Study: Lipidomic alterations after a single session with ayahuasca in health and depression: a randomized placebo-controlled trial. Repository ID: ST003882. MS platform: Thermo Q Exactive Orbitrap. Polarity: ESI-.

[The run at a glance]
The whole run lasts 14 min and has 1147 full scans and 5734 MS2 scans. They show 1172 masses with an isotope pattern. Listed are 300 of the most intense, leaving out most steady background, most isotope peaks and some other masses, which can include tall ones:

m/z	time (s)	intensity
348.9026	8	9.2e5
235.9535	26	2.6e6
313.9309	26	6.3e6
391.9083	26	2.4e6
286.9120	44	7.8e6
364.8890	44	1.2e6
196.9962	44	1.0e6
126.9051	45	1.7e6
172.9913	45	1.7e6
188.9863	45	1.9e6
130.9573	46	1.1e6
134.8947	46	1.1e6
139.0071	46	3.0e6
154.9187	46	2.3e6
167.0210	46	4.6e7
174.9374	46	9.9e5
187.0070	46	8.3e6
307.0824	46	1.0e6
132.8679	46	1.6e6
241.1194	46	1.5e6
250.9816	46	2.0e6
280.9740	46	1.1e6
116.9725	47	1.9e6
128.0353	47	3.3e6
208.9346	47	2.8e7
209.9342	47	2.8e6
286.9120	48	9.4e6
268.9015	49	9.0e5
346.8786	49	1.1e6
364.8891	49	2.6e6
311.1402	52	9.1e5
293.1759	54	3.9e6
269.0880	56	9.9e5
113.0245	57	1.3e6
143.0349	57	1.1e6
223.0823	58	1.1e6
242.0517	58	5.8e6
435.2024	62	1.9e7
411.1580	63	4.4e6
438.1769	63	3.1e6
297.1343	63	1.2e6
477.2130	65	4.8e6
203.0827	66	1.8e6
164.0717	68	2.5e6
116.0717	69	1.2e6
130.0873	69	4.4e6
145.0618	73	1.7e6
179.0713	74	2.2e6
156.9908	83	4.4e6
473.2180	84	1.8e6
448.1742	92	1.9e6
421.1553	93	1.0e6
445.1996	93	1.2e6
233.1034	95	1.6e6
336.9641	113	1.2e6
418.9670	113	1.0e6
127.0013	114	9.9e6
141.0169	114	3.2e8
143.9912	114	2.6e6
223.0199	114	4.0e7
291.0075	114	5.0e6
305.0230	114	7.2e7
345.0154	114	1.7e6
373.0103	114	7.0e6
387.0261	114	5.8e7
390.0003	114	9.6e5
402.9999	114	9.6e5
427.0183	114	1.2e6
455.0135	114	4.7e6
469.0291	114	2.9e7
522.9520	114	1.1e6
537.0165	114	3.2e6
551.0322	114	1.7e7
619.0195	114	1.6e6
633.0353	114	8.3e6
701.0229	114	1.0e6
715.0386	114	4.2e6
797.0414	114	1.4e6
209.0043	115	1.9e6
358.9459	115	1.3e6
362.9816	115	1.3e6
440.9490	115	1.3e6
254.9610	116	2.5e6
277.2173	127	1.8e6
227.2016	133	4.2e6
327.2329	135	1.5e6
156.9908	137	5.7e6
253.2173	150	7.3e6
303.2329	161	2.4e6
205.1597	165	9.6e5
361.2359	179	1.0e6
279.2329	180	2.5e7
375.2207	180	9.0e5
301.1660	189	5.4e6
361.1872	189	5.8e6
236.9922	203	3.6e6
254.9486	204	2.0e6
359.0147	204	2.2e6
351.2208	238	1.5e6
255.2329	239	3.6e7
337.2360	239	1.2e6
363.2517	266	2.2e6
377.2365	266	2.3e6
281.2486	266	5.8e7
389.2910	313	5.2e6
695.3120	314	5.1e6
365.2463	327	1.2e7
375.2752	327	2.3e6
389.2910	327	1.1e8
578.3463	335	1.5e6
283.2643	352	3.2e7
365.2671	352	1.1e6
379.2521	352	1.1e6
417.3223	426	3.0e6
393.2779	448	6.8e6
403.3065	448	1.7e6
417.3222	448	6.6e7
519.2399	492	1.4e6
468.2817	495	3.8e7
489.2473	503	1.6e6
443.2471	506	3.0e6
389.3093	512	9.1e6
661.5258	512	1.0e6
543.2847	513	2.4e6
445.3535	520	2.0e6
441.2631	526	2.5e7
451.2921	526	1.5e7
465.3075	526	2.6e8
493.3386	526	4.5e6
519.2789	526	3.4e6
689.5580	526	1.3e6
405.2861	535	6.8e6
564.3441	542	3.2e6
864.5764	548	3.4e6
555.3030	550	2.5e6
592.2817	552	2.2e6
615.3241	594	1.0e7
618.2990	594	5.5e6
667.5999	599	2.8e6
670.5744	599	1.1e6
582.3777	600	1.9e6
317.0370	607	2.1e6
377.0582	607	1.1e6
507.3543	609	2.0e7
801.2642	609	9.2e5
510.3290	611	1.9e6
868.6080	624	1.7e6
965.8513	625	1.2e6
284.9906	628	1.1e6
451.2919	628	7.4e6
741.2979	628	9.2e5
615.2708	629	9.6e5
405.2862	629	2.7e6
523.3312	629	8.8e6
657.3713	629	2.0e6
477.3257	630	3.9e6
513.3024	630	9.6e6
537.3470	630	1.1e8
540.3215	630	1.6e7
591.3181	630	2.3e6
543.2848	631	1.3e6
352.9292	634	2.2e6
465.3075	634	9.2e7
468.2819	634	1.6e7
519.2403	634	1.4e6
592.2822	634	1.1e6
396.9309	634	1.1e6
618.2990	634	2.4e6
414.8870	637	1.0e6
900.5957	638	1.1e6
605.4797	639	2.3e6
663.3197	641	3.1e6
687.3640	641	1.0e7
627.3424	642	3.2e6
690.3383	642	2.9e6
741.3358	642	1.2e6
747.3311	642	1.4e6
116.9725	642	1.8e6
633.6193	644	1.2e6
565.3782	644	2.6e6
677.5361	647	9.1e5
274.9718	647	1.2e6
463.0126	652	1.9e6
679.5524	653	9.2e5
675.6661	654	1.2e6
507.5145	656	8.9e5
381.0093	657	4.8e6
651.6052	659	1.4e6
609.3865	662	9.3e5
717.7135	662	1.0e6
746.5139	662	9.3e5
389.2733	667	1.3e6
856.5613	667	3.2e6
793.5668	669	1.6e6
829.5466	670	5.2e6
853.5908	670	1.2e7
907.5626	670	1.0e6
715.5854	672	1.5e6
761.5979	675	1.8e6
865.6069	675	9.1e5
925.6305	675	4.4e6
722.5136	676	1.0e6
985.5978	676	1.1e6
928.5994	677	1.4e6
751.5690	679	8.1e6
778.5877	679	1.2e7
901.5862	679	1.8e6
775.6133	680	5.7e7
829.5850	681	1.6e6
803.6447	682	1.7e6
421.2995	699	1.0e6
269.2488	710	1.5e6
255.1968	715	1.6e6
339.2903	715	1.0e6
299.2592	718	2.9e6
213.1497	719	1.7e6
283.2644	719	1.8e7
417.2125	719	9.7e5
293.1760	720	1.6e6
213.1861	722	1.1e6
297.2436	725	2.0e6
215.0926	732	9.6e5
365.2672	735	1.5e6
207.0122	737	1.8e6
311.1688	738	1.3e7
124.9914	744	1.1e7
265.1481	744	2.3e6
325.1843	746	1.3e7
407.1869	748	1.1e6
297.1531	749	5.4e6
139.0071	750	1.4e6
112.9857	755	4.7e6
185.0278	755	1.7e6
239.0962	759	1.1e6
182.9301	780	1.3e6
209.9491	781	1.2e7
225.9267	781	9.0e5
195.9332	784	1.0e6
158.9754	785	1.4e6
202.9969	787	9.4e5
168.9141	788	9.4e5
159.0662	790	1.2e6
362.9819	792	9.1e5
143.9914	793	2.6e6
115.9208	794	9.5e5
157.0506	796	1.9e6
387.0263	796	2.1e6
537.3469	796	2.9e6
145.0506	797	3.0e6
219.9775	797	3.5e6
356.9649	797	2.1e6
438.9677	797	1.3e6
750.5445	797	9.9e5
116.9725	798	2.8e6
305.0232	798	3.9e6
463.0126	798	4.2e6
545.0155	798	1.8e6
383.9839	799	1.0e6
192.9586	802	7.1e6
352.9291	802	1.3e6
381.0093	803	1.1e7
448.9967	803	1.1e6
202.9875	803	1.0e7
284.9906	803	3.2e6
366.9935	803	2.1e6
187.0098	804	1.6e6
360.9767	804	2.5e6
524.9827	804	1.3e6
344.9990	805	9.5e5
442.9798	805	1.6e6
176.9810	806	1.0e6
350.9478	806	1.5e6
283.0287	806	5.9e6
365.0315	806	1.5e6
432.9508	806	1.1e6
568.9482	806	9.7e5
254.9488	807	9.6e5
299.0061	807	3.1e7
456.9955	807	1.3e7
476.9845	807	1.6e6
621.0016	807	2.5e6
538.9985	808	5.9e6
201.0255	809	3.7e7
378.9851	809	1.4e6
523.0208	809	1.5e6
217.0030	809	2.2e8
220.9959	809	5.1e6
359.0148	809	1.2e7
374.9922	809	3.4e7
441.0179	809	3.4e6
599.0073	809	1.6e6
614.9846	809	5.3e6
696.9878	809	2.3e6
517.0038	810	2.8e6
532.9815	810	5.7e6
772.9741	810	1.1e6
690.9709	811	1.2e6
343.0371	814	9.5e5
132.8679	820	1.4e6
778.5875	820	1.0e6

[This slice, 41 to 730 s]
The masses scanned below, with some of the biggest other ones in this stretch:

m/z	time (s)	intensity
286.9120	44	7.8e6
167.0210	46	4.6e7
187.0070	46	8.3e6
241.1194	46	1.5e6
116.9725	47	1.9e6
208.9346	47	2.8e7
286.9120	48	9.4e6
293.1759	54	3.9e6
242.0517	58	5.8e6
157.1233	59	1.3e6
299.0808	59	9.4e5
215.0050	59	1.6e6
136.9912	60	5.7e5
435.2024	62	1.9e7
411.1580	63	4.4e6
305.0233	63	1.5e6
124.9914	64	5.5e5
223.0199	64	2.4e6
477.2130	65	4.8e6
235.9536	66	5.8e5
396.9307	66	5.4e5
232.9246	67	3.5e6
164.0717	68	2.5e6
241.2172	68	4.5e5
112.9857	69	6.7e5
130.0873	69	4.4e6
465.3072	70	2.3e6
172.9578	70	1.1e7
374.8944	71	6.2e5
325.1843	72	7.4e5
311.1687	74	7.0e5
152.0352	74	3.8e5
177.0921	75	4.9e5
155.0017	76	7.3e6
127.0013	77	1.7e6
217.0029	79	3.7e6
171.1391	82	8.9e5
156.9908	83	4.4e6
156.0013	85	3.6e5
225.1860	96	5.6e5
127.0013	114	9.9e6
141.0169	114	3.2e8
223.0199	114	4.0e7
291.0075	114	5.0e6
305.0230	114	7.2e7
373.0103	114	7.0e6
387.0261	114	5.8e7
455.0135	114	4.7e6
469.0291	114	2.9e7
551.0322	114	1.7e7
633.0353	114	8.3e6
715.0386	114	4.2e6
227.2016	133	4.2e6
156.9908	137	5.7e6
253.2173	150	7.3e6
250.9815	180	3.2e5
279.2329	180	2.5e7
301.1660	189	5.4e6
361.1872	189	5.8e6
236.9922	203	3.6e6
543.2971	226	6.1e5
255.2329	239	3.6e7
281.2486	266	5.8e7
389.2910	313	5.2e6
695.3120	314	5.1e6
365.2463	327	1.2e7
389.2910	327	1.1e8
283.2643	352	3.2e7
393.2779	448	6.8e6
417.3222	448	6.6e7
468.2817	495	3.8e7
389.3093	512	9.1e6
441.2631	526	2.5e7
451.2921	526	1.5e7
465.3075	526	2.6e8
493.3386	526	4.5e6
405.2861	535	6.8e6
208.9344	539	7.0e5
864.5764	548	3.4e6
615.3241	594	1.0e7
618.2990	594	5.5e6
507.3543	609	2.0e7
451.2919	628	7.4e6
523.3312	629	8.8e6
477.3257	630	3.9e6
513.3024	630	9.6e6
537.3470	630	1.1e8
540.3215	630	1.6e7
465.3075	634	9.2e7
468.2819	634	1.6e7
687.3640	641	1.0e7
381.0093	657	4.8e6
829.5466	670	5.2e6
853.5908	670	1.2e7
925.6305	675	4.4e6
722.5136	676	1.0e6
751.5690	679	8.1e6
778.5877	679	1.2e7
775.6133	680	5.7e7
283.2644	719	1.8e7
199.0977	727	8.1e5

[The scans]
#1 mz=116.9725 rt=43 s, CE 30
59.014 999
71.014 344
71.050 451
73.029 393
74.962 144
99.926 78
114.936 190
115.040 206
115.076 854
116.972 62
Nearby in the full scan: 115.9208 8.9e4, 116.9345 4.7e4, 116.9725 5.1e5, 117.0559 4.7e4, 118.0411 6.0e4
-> Precursor loses C2H2O to 74.962.

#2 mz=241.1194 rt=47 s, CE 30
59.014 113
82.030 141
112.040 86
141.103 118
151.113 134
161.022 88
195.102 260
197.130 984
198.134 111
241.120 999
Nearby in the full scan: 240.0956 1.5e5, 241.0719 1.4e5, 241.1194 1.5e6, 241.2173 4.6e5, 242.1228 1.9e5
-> Tentative composition C11H17N2O4-.
Structure candidates for C11H18N2O4 [M-H]-, most likely first: Pyroglutamylleucine, CC(C)CC(NC(=O)C1CCC(=O)N1)C(=O)O 38%; PyroglutamylIsoleucine, CCC(C)C(NC(=O)C1CCC(=O)N1)C(=O)O 3%; other 59%
Fragment ions: m/z 241.120 C11H17N2O4- (precursor); m/z 197.130 C10H17N2O2- (loss of CO2); m/z 151.113 C10H15O- (loss of CH2N2O3); m/z 141.103 C7H13N2O-; m/z 112.040 C5H6NO2-; m/z 82.030 C4H4NO-; m/z 59.014 C2H3O2-

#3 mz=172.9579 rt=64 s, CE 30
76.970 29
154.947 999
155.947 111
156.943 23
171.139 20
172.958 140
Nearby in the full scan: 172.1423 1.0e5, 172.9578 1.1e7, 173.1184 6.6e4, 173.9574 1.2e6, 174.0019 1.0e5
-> Precursor loses H2O to 154.947. Ranked ion formulas (unconfirmed): C5H2ClN2OS-, score 0.50.

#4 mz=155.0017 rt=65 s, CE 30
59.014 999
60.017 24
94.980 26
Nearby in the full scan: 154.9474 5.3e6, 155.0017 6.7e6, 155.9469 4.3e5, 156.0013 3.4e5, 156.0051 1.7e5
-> Small ions: 59.014 C2H3O2-. Ranked ion formulas (unconfirmed): C3H7O5S-, score 0.82; C5H4N2O2P-, score 0.10. Top candidate: [M-H]- of C3H8O5S.

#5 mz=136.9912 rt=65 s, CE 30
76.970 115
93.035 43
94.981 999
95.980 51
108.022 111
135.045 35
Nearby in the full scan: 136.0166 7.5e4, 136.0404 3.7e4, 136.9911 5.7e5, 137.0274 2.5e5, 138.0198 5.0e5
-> Reads as inorganic or metal-containing ion.

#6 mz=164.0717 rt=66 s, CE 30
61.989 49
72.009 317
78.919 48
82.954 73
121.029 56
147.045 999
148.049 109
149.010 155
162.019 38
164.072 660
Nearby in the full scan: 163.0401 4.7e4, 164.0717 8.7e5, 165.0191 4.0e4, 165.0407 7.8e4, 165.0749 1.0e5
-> [M-H]-, C9H11NO2, NC(Cc1ccccc1)C(=O)O, Phenylalanine [level 2].
Fragment ions: m/z 164.072 C9H10NO2- (precursor); m/z 147.045 C9H7O2- (loss of NH3); m/z 121.029 C7H5O2- (loss of C2H5N); m/z 72.009 C2H2NO2- (loss of C7H8)

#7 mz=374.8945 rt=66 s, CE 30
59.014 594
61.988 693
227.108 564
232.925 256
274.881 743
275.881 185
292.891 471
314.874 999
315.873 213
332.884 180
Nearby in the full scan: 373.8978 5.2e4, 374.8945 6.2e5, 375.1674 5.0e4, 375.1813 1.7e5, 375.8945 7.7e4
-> Reads as inorganic or metal-containing ion.

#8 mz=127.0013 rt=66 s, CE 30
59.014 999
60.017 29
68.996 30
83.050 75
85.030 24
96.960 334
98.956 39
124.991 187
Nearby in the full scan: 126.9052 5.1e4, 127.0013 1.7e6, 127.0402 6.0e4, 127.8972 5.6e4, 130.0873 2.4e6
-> Small ions: 59.014 C2H3O2-.

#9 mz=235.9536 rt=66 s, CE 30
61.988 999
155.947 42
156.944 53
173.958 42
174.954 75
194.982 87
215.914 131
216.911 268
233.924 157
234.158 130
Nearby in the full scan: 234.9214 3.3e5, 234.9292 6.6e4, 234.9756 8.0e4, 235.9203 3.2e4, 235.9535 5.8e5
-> Reads as inorganic or metal-containing ion.

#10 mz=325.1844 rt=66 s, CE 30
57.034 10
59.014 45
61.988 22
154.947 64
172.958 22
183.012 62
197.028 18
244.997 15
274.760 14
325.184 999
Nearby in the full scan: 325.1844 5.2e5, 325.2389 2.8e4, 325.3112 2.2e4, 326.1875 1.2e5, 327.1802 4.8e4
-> Tentative composition C18H29O3S-.

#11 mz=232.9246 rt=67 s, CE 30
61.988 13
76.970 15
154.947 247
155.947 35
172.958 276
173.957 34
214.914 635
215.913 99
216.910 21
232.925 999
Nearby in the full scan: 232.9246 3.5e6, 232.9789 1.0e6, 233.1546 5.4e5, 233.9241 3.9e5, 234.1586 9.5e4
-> Reads as inorganic or metal-containing ion.

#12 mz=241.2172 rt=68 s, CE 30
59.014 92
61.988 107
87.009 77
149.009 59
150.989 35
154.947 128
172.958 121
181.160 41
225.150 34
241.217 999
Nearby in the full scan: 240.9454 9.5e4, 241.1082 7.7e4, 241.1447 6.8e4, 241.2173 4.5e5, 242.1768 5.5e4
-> Tentative composition C15H29O2-.

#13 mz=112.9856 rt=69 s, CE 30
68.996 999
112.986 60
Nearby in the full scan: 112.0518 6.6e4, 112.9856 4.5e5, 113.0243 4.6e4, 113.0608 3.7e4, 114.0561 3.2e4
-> [M-H]- of C2HF3O2; best candidate, uncertain: Trifluoroacetic acid, O=C(O)C(F)(F)F. Class: Carboxylic acids and derivatives.
Structure candidates for C2HF3O2 [M-H]-, most likely first: Trifluoroacetic acid, O=C(O)C(F)(F)F 69%; other 31%
Fragment ions: m/z 112.986 C2F3O2- (precursor); m/z 68.996 CF3- (loss of CO2)

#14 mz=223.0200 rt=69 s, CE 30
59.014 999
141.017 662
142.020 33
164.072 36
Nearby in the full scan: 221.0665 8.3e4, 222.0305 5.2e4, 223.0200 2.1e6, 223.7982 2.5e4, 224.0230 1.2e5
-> Reads as salt cluster ion (C6H9O6Na2-).

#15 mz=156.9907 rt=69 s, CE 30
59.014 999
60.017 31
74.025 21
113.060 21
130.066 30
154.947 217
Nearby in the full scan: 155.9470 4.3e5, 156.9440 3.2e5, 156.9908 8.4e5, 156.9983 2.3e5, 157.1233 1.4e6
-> Precursor loses H3PO4 to 59.014. Small ions: 59.014 C2H3O2-. The spectrum may be mixed.

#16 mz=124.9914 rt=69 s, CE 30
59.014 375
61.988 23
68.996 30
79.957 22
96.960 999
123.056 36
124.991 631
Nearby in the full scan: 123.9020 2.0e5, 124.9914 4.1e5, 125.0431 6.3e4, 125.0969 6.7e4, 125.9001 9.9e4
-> Likely Ethyl sulfate, CCOS(=O)(=O)O (C2H6O4S, [M-H]-). Class: Organic sulfuric acids and derivatives.
Structure candidates for C2H6O4S [M-H]-, most likely first: Ethyl sulfate, CCOS(=O)(=O)O 88%; other 12%
Fragment ions: m/z 124.991 C2H5O4S- (precursor); m/z 96.960 HO4S- hydrogen sulfate; m/z 59.014 C2H3O2- (loss of H2O2S)

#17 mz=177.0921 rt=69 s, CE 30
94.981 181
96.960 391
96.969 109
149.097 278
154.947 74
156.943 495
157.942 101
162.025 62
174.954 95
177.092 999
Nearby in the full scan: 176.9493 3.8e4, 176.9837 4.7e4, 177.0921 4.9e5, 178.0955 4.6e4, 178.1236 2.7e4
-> C11H13O2-; most likely C11H14O2 as [M-H]-. No structure assigned. Much of the strong signal is not assigned to this ion.

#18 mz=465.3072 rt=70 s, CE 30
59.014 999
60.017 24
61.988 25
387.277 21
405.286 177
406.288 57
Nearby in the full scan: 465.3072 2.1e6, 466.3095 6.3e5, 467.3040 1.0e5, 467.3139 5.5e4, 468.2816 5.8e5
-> Precursor loses C2H4O2 to 405.286. Small ions: 59.014 C2H3O2-.

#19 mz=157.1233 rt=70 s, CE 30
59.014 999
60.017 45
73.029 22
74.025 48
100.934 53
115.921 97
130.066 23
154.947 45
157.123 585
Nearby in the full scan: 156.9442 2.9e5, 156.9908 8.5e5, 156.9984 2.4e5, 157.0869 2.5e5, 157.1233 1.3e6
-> C9H17O2-; most likely C9H18O2 as [M-H]-. No structure assigned. The spectrum may be mixed.
Fragment ions: m/z 157.123 C9H17O2- (precursor); m/z 59.014 C2H3O2- (loss of C7H14)

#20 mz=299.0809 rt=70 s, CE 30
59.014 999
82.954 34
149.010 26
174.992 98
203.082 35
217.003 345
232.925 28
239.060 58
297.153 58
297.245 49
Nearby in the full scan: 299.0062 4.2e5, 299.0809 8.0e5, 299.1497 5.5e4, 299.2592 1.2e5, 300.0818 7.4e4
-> Ranked ion formulas (unconfirmed): C10H19O8S-, score 0.65. Assuming C10H19O8S-: peaks explained: 239.060 C8H15O6S-, 217.003 C4H9O8S-, 174.992 C2H7O7S-, 59.014 C2H3O2-.

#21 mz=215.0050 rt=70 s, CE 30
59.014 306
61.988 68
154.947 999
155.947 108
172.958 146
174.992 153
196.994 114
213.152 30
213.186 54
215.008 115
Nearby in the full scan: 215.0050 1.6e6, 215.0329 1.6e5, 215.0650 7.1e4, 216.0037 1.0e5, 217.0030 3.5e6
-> Precursor loses H2O to 196.994, C3H6 to 172.958.

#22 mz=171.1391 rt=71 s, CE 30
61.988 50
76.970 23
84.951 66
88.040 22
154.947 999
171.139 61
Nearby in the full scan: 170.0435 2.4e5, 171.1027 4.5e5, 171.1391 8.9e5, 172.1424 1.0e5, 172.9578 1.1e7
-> C10H19O2-; most likely C10H20O2 as [M-H]-. No structure assigned. Much of the strong signal is not assigned to this ion.

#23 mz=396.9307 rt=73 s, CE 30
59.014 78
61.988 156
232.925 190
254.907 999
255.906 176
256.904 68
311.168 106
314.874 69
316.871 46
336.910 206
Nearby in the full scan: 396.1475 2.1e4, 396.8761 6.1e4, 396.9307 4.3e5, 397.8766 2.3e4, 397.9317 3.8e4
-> Reads as inorganic or metal-containing ion.

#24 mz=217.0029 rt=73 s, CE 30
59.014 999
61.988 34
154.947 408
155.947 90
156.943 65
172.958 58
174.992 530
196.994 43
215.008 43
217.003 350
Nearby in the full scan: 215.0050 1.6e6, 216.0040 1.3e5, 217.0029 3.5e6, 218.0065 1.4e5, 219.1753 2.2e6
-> Precursor loses C2H2O to 174.992. Small ions: 59.014 C2H3O2-.

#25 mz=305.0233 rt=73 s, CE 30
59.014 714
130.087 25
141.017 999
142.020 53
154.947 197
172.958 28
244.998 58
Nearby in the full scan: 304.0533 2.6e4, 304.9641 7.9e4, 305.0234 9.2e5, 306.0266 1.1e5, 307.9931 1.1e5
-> Reads as salt cluster ion (C8H12O8Na3-).

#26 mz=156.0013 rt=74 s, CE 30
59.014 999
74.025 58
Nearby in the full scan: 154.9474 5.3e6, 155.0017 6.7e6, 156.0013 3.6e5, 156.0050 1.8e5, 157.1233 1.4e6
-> Unknown. The spectrum may be mixed.

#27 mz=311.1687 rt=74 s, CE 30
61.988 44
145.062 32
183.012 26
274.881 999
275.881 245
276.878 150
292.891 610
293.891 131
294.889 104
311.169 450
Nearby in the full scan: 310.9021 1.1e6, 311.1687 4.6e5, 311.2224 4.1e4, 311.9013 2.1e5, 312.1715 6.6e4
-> C17H27O3S-; most likely C17H28O3S as [M-H]-. No structure assigned. Much of the strong signal is not assigned to this ion. The spectrum may be mixed.

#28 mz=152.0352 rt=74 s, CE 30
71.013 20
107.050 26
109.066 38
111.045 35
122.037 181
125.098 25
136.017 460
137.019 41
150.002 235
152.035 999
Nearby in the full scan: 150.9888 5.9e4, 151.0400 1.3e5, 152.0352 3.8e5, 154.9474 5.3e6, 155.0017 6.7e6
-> Tentatively 4-methyl-2-nitrophenol, Cc1ccc(O)c([N+](=O)[O-])c1 or a related isomer (C7H7NO3, [M-H]-).
Structure candidates for C7H7NO3 [M-H]-, most likely first: 4-methyl-2-nitrophenol, Cc1ccc(O)c([N+](=O)[O-])c1 44%; 4-nitro-m-cresol, Cc1cc(O)ccc1[N+](=O)[O-] 10%; 2-methyl-4-nitrophenol, Cc1cc([N+](=O)[O-])ccc1O 4%; other 42%
Fragment ions: m/z 152.035 C7H6NO3- (precursor); m/z 136.017 C7H4O3-•; m/z 71.013 C3H3O2- (loss of C4H3NO)

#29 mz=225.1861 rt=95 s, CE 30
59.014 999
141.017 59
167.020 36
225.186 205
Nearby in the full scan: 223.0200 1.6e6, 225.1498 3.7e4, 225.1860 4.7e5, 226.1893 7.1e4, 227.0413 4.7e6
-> Composition C14H25O2-; not identified further.
Structure candidates for C14H26O2 [M-H]-, most likely first: 7E-Dodecenyl acetate, CCCCC=CCCCCCCOC(C)=O 25%; other 75%
Fragment ions: m/z 225.186 C14H25O2- (precursor); m/z 59.014 C2H3O2-

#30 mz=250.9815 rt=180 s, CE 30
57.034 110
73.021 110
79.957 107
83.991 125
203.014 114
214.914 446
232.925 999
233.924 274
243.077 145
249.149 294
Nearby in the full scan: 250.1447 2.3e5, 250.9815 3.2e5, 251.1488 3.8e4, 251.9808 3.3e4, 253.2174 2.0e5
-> Reads as inorganic or metal-containing ion.

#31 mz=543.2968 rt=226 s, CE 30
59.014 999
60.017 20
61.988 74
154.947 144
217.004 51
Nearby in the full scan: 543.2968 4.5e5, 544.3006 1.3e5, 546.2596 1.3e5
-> Tentative composition C31H43O8-.
Structure candidates for C31H44O8 [M-H]-, most likely first: Meproscillarin, COC1C(C)OC(OC2C=C3CCC4C(CCC5(C)C(c6ccc(=O)oc6)CCC45O)C3(C)CC2)C(O)C1O 14%; other 86%
Fragment ions: m/z 59.014 C2H3O2-

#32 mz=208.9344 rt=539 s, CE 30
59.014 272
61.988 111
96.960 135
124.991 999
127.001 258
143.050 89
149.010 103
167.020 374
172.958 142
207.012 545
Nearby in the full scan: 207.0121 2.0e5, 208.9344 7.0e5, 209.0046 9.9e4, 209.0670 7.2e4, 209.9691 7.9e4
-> Precursor loses HCl to 172.958.

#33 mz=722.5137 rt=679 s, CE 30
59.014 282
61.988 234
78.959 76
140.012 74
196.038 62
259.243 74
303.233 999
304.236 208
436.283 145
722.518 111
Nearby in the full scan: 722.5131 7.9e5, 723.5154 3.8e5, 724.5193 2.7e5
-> Composition C41H73NO7P-; not identified further.
Fragment ions: m/z 722.518 C41H73NO7P- (precursor); m/z 436.283 C21H43NO6P-; m/z 303.233 C20H31O2-; m/z 259.243 C19H31-; m/z 196.038 C5H11NO5P-; m/z 140.012 C2H7NO4P-; m/z 78.959 O3P-; m/z 59.014 C2H3O2-

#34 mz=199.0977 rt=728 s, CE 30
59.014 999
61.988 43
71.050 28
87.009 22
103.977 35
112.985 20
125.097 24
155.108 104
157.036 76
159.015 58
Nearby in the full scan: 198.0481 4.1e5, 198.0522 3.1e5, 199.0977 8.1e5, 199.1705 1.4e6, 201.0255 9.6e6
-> Composition C10H15O4-; not identified further.
Fragment ions: m/z 155.108 C9H15O2- (loss of CO2); m/z 59.014 C2H3O2-

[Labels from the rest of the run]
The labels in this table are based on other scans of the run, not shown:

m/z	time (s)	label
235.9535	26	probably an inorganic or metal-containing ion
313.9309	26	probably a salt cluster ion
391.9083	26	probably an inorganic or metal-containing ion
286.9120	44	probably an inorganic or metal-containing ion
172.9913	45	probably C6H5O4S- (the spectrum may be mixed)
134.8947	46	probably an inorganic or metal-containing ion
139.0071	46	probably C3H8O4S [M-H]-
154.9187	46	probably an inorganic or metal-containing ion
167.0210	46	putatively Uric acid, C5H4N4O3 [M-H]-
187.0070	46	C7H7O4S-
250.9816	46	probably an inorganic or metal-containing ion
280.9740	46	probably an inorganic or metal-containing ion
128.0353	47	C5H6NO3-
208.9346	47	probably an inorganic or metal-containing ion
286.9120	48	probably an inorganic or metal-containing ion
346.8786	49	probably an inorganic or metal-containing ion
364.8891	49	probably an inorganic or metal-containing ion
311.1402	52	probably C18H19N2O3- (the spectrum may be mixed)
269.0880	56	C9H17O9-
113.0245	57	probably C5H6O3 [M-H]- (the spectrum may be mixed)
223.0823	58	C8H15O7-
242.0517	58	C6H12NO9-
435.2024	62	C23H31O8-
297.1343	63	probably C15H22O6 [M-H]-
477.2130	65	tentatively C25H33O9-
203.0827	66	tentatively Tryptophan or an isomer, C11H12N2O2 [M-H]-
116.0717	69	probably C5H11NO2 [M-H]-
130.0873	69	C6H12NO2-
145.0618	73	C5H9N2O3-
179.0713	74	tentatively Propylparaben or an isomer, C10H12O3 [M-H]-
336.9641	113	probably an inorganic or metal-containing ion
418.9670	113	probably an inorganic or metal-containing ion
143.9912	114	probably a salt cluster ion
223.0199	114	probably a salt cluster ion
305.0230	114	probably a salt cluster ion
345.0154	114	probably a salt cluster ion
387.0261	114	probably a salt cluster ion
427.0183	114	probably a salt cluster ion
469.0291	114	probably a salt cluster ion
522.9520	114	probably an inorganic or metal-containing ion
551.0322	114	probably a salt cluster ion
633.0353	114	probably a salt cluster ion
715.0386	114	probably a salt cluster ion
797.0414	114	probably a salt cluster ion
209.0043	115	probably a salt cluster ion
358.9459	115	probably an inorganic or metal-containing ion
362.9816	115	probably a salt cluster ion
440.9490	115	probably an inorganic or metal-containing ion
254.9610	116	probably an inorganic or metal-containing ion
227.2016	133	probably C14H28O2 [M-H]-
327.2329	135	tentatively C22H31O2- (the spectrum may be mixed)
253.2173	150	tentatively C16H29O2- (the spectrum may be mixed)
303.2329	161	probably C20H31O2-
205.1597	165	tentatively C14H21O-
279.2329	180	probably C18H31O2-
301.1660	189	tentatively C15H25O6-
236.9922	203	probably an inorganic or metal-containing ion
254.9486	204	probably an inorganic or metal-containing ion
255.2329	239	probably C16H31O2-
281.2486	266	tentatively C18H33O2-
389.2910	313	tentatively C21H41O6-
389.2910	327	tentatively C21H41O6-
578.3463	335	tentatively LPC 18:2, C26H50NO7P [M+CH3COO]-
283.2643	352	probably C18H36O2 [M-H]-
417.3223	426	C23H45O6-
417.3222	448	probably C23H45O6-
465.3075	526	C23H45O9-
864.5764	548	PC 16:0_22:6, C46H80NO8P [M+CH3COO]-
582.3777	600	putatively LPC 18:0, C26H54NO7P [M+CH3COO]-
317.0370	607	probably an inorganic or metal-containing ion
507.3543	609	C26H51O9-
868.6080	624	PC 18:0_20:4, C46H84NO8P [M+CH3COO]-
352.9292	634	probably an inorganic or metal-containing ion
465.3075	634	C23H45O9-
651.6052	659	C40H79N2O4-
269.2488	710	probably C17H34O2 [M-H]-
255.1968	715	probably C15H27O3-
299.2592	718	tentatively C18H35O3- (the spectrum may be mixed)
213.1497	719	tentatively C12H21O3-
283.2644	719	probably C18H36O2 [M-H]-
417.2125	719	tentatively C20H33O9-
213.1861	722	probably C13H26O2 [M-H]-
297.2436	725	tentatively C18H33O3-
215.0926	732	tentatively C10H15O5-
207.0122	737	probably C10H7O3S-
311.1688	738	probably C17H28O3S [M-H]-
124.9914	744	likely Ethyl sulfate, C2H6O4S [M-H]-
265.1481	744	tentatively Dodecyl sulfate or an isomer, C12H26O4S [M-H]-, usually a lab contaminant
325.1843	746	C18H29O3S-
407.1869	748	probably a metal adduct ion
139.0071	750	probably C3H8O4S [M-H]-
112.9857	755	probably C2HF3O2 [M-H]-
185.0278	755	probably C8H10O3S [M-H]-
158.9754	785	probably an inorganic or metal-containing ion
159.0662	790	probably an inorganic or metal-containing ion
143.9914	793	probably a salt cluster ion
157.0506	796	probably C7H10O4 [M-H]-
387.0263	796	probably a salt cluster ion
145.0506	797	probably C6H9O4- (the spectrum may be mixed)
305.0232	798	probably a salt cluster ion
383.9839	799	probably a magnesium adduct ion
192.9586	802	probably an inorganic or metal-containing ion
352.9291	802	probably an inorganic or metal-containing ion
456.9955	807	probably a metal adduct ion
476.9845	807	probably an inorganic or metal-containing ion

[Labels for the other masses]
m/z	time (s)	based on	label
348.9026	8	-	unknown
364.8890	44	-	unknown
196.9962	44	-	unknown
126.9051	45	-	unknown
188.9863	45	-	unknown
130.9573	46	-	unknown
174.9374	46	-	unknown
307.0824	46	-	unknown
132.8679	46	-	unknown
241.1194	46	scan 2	tentatively C11H17N2O4-
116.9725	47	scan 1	unknown
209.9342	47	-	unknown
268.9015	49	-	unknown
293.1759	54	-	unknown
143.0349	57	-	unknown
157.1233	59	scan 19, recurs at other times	probably C9H18O2 [M-H]- (the spectrum may be mixed) (perhaps background, or a peak's tail)
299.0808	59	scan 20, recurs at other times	unknown (perhaps background, or a peak's tail)
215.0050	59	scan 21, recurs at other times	unknown (perhaps background, or a peak's tail)
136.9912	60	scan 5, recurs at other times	probably an inorganic or metal-containing ion (perhaps background, or a peak's tail)
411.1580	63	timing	probably [M+Cl]- of the molecule that gives 435.2024 (C21H28O6)
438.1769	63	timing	probably [M+NO3]- of the molecule that gives 435.2024 (C21H28O6)
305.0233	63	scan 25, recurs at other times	probably a salt cluster ion (perhaps background, or a peak's tail)
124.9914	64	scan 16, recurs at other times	likely Ethyl sulfate, C2H6O4S [M-H]- (perhaps background, or a peak's tail)
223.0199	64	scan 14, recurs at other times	probably a salt cluster ion (perhaps background, or a peak's tail)
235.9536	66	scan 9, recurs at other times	probably an inorganic or metal-containing ion (perhaps background, or a peak's tail)
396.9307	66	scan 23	probably an inorganic or metal-containing ion
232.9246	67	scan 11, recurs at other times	probably an inorganic or metal-containing ion (perhaps background, or a peak's tail)
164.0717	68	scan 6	putatively Phenylalanine, C9H11NO2 [M-H]-
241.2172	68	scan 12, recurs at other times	tentatively C15H29O2- (perhaps background, or a peak's tail)
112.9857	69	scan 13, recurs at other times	tentatively Trifluoroacetic acid, C2HF3O2 [M-H]-, usually a lab contaminant (perhaps background, or a peak's tail)
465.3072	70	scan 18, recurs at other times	unknown (perhaps background, or a peak's tail)
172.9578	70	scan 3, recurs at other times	unknown (perhaps background, or a peak's tail)
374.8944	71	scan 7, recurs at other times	probably an inorganic or metal-containing ion (perhaps background, or a peak's tail)
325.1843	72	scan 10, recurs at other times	tentatively C18H29O3S- (perhaps background, or a peak's tail)
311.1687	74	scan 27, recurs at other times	probably C17H28O3S [M-H]- (the spectrum may be mixed) (perhaps background, or a peak's tail)
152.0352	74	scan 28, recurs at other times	tentatively 4-methyl-2-nitrophenol or an isomer, C7H7NO3 [M-H]- (perhaps background, or a peak's tail)
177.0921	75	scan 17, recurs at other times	probably C11H14O2 [M-H]- (the spectrum may be mixed) (perhaps background, or a peak's tail)
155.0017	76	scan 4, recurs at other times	unknown (perhaps background, or a peak's tail)
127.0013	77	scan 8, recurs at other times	unknown (perhaps background, or a peak's tail)
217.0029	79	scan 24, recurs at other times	unknown (perhaps background, or a peak's tail)
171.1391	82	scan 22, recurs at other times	probably C10H20O2 [M-H]- (the spectrum may be mixed) (perhaps background, or a peak's tail)
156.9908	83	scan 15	unknown
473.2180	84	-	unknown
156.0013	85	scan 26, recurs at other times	unknown (perhaps background, or a peak's tail)
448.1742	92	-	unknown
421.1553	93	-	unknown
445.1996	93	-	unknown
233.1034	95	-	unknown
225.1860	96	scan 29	C14H25O2-
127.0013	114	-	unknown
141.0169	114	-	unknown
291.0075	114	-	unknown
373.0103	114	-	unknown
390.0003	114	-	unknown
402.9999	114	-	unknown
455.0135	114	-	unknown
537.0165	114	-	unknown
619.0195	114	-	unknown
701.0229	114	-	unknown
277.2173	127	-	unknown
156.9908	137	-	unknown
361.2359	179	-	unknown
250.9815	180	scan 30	probably an inorganic or metal-containing ion
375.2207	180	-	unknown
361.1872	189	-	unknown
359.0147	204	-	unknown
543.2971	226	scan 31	tentatively C31H43O8-
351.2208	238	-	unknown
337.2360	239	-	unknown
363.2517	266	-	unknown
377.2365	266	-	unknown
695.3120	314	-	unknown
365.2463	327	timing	probably [M+Cl]- of the molecule that gives 389.2910 (tentatively C19H38O4)
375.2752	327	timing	probably [M+HCOO]- of the molecule that gives 389.2910 (tentatively C19H38O4)
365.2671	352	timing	probably [M-H+CH3COONa]- of the molecule that gives 283.2643 (C18H36O2)
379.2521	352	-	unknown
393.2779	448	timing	probably [M+Cl]- of the molecule that gives 417.3222 (C21H42O4)
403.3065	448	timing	probably [M+HCOO]- of the molecule that gives 417.3222 (C21H42O4)
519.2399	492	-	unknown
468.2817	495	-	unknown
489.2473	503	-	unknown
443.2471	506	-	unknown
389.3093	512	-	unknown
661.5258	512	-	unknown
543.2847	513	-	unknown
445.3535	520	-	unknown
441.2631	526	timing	probably [M+Cl]- of the molecule that gives 465.3075 (C21H42O7)
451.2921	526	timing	probably [M+HCOO]- of the molecule that gives 465.3075 (C21H42O7)
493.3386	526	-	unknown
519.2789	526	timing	probably [M+CF3COO]- of the molecule that gives 465.3075 (C21H42O7)
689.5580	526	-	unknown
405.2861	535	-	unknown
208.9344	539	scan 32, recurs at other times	unknown (perhaps background, or a peak's tail)
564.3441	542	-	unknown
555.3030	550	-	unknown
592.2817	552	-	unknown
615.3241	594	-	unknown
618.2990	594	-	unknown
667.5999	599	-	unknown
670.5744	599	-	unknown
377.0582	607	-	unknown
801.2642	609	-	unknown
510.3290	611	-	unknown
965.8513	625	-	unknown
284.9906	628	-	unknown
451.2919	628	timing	probably [M+HCOO]- of the molecule that gives 465.3075 (C21H42O7)
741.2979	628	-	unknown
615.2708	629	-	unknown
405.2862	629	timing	probably [M-H]- of the molecule that gives 465.3075 (C21H42O7)
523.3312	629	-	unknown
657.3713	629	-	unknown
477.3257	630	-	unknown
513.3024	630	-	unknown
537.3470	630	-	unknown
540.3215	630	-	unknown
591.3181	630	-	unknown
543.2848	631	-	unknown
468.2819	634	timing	probably [M+NO3]- of the molecule that gives 465.3075 (C21H42O7)
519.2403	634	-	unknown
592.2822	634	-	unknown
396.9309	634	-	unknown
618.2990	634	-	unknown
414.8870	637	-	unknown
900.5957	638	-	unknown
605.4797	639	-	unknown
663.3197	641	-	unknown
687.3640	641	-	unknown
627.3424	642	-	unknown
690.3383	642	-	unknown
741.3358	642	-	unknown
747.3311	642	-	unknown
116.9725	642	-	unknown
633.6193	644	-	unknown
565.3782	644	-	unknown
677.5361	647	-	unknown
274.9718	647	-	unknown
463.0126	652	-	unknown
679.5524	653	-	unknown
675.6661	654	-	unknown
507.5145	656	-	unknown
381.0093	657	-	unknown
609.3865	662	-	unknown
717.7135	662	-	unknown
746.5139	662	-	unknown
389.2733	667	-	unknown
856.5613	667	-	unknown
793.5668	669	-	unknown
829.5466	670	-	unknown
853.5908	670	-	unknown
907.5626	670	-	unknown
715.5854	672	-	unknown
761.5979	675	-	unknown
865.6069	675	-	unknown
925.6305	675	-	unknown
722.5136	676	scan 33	C41H73NO7P-
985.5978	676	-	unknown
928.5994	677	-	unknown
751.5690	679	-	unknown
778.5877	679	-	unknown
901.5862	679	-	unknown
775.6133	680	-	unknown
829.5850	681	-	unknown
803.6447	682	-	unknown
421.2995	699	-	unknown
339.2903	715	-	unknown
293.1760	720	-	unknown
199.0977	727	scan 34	C10H15O4-
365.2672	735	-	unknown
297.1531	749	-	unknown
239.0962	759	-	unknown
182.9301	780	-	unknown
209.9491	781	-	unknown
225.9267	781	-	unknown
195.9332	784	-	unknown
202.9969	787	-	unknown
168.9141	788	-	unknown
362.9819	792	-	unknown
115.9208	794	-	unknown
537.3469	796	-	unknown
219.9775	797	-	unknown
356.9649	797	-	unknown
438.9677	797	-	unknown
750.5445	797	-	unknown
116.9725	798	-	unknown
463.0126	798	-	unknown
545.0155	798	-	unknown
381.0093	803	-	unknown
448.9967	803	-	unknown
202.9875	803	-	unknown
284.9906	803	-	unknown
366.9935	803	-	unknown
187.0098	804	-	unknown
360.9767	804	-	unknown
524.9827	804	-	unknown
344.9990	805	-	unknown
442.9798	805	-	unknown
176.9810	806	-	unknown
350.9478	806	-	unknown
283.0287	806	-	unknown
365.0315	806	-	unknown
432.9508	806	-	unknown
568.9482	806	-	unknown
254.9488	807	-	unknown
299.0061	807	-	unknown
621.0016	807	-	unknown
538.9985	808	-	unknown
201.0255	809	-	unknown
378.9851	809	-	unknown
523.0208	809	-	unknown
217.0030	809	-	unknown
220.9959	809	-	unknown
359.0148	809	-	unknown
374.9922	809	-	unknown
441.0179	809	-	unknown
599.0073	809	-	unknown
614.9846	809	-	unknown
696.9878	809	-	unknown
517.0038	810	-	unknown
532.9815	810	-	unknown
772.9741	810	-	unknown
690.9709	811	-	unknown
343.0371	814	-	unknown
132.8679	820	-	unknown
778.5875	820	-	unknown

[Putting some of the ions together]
- At 62 s, 3 masses probably come from one molecule, C21H28O6: 435.2024 [M+CH3COO]-, 411.1580 [M+Cl]- and 438.1769 [M+NO3]-.
- At 327 s, 3 masses probably come from one molecule, C19H38O4: 389.2910 [M+CH3COO]-, 375.2752 [M+HCOO]- and 365.2463 [M+Cl]-.
- At 352 s, 2 masses probably come from one molecule, C18H36O2: 283.2643 [M-H]- and 365.2671 [M-H+CH3COONa]-.
- At 448 s, 3 masses probably come from one molecule, C21H42O4: 417.3222 [M+CH3COO]-, 403.3065 [M+HCOO]- and 393.2779 [M+Cl]-.
- At 526 s, 4 masses probably come from one molecule, C21H42O7: 465.3075 [M+CH3COO]-, 451.2921 [M+HCOO]-, 441.2631 [M+Cl]- and 519.2789 [M+CF3COO]-.
- At 634 s, 4 masses probably come from one molecule, C21H42O7: 465.3075 [M+CH3COO]-, 405.2862 [M-H]-, 451.2919 [M+HCOO]- and 468.2819 [M+NO3]-.